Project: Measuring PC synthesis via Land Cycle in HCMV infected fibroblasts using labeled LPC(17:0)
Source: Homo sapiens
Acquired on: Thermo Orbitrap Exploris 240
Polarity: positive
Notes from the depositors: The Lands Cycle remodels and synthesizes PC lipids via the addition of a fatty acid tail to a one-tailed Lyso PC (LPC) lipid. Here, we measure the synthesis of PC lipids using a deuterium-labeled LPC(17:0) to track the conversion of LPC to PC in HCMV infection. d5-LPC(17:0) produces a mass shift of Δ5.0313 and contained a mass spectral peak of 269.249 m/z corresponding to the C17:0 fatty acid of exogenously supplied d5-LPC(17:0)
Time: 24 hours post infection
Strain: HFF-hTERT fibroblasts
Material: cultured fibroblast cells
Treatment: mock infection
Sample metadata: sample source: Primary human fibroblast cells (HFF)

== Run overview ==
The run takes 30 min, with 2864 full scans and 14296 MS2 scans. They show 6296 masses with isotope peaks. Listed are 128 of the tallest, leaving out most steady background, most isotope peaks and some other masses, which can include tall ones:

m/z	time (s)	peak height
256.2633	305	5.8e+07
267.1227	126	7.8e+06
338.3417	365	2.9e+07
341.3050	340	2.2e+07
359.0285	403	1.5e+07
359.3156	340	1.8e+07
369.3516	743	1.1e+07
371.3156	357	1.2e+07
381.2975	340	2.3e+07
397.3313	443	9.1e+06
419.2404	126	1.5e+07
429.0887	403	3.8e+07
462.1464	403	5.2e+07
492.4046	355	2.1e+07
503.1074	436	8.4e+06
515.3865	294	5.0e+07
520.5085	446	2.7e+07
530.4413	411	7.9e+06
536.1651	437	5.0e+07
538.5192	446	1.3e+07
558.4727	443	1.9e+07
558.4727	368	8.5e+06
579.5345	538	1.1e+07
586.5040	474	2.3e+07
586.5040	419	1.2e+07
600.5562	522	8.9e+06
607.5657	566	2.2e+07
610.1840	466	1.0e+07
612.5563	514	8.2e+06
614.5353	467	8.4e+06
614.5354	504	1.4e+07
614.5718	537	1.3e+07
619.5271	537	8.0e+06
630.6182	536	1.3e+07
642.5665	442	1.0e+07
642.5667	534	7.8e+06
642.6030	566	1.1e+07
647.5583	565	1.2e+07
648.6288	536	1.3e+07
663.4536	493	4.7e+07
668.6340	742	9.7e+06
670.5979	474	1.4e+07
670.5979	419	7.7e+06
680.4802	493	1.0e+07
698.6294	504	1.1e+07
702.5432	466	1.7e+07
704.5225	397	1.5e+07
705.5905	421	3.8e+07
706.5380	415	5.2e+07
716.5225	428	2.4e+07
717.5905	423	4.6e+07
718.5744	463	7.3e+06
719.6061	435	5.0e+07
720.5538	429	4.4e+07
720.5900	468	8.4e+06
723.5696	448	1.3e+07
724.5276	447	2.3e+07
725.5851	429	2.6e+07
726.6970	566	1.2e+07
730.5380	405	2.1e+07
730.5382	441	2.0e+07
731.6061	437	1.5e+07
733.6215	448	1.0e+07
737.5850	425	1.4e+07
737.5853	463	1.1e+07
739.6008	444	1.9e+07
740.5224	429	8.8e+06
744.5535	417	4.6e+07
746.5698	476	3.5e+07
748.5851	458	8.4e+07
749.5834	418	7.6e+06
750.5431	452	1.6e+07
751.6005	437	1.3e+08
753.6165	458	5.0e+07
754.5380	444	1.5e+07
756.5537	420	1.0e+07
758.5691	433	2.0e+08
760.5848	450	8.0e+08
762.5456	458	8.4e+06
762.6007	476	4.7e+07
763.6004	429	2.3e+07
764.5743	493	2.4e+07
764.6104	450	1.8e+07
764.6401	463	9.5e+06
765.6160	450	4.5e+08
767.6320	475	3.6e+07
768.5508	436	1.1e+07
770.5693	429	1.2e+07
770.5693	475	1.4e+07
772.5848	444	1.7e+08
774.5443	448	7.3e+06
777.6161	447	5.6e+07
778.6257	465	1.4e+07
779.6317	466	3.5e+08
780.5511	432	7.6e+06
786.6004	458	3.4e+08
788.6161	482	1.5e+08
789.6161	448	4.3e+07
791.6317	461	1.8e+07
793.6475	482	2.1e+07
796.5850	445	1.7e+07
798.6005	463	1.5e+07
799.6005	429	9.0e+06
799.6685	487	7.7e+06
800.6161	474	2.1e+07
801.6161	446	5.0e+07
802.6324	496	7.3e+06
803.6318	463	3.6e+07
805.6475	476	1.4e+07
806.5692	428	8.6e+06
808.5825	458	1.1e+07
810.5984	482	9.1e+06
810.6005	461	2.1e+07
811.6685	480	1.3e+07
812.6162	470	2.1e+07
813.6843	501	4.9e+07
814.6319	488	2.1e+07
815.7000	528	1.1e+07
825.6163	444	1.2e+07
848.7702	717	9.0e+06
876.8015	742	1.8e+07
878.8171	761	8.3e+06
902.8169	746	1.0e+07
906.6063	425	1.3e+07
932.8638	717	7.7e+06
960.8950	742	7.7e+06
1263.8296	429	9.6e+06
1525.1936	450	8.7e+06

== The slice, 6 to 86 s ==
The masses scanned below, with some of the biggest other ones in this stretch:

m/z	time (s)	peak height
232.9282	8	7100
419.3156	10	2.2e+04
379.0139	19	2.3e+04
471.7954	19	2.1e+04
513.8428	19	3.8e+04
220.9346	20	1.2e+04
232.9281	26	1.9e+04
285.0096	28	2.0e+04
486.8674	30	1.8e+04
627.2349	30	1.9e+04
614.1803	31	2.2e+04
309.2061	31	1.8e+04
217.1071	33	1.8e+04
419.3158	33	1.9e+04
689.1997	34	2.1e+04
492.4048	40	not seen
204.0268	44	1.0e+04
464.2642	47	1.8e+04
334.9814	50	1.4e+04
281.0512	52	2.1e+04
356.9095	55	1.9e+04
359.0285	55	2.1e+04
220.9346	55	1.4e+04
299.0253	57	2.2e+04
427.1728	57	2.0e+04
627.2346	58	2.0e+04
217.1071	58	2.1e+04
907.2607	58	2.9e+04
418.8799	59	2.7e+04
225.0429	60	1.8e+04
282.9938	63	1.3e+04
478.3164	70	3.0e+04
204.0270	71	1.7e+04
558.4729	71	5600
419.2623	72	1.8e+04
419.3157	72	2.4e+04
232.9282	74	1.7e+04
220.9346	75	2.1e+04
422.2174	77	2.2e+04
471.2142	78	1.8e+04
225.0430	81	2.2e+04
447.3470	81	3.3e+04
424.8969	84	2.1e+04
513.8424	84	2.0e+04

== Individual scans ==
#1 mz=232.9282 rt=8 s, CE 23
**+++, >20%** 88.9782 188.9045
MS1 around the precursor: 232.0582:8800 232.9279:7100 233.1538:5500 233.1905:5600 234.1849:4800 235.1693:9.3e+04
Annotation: Best ion formula, uncertain: C5H3ClNaO5S+. This ion alone may not settle the call. The spectrum may be mixed.
Fragment ions: 88.9782 C3H2ClO+

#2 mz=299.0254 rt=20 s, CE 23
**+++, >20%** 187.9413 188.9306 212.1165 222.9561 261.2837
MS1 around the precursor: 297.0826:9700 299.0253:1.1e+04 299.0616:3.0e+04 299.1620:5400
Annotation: Reads as inorganic or metal-containing ion. The spectrum may be mixed.

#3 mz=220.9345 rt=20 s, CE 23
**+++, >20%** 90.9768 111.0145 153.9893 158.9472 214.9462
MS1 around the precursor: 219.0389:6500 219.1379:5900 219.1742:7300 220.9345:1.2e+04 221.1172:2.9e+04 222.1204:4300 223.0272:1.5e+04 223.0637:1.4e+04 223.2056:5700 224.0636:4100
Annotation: Reads as inorganic or metal-containing ion. The spectrum may be mixed.

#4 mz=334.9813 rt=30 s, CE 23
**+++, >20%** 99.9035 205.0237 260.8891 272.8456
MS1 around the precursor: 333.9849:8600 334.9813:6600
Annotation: Reads as inorganic or metal-containing ion.

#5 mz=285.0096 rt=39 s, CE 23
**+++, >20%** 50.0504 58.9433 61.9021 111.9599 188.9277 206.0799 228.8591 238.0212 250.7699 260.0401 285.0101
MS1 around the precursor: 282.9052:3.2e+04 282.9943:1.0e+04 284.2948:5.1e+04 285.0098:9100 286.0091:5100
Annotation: Reads as inorganic or metal-containing ion.

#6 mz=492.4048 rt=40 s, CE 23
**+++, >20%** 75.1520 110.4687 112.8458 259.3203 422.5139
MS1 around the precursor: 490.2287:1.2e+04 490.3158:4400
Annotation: Best ion formula, uncertain: C30H54NO4+. This scan alone may not settle the call. Some main peaks are unassigned, so the spectrum may be mixed.

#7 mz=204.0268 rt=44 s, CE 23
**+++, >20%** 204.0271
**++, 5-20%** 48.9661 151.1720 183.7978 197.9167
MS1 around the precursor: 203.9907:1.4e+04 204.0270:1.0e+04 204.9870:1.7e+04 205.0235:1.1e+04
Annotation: Reads as inorganic or metal-containing ion. The spectrum may be mixed.

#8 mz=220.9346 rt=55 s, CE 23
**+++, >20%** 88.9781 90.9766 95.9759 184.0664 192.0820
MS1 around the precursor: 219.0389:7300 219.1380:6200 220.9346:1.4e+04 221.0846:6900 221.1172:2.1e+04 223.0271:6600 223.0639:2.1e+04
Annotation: Reads as inorganic or metal-containing ion. The spectrum may be mixed.

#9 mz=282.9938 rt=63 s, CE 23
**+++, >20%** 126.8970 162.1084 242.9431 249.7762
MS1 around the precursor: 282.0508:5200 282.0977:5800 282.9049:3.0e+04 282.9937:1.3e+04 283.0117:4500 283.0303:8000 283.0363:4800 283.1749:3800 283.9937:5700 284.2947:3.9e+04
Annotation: Reads as inorganic or metal-containing ion. The spectrum may be mixed.

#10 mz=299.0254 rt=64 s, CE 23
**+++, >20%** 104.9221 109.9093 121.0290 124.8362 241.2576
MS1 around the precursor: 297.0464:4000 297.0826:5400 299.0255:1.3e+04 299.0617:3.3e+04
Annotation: Reads as inorganic or metal-containing ion. The spectrum may be mixed.

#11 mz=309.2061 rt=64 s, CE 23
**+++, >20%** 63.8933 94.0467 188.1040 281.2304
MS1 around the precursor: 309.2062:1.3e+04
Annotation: Best ion formula, uncertain: C18H29O4+. Some main peaks are unassigned, so the spectrum may be mixed.

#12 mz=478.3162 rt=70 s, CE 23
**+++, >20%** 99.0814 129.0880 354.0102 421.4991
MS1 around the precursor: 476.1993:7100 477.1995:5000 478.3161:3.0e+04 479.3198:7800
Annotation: Best ion formula, uncertain: C27H44NO6+. Some main peaks are unassigned, so the spectrum may be mixed.

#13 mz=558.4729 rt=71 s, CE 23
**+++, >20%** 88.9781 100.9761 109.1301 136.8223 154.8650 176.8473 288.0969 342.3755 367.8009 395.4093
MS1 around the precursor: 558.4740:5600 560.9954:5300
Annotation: Best ion formula, uncertain: C32H64NO6+. This scan alone may not settle the call. Some main peaks are unassigned, so the spectrum may be mixed.

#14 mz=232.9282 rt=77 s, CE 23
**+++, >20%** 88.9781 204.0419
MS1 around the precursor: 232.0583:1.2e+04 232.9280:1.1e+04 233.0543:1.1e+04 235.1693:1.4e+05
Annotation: Best ion formula, uncertain: C5H3ClNaO5S+. This ion alone may not settle the call.
Fragment ions: 88.9781 C3H2ClO+

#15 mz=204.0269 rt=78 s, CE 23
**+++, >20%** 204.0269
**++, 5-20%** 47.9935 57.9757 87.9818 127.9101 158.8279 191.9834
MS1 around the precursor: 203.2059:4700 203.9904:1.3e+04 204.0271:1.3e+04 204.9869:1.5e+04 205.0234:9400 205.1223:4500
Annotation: Reads as inorganic or metal-containing ion.

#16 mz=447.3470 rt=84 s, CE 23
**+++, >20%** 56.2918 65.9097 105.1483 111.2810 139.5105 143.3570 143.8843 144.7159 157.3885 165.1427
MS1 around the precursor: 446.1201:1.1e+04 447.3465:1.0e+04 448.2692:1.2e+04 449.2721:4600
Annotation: Best ion formula, uncertain: C28H47O4+. Some main peaks are unassigned, so the spectrum may be mixed.

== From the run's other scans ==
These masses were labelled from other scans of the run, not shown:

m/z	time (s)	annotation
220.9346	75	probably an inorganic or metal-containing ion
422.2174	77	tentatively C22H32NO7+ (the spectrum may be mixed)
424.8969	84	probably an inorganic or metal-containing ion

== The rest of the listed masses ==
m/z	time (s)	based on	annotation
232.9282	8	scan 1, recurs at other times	tentatively C5H3ClNaO5S+ (the spectrum may be mixed) (perhaps background, or a peak's tail)
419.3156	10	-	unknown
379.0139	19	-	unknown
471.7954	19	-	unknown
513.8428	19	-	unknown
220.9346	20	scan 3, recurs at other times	probably an inorganic or metal-containing ion (perhaps background, or a peak's tail)
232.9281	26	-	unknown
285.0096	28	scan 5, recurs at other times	probably an inorganic or metal-containing ion (perhaps background, or a peak's tail)
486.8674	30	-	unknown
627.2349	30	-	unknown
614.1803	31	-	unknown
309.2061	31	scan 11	tentatively C18H29O4+ (the spectrum may be mixed)
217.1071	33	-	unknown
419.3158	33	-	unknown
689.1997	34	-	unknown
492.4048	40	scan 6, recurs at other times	tentatively C30H54NO4+ (the spectrum may be mixed) (not in the survey scan, so doubtful) (perhaps background, or a peak's tail)
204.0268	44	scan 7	probably an inorganic or metal-containing ion
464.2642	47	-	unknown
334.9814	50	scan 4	probably an inorganic or metal-containing ion
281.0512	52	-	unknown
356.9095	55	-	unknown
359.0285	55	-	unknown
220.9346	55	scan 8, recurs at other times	probably an inorganic or metal-containing ion (perhaps background, or a peak's tail)
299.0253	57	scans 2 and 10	probably an inorganic or metal-containing ion
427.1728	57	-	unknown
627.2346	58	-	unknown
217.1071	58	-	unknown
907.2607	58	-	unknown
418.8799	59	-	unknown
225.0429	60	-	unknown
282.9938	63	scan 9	probably an inorganic or metal-containing ion
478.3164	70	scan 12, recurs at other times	tentatively C27H44NO6+ (the spectrum may be mixed) (perhaps background, or a peak's tail)
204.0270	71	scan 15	probably an inorganic or metal-containing ion
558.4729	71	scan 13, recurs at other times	tentatively C32H64NO6+ (the spectrum may be mixed) (perhaps background, or a peak's tail)
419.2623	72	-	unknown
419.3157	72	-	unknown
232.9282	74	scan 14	tentatively C5H3ClNaO5S+
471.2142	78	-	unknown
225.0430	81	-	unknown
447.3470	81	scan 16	tentatively C28H47O4+ (the spectrum may be mixed)
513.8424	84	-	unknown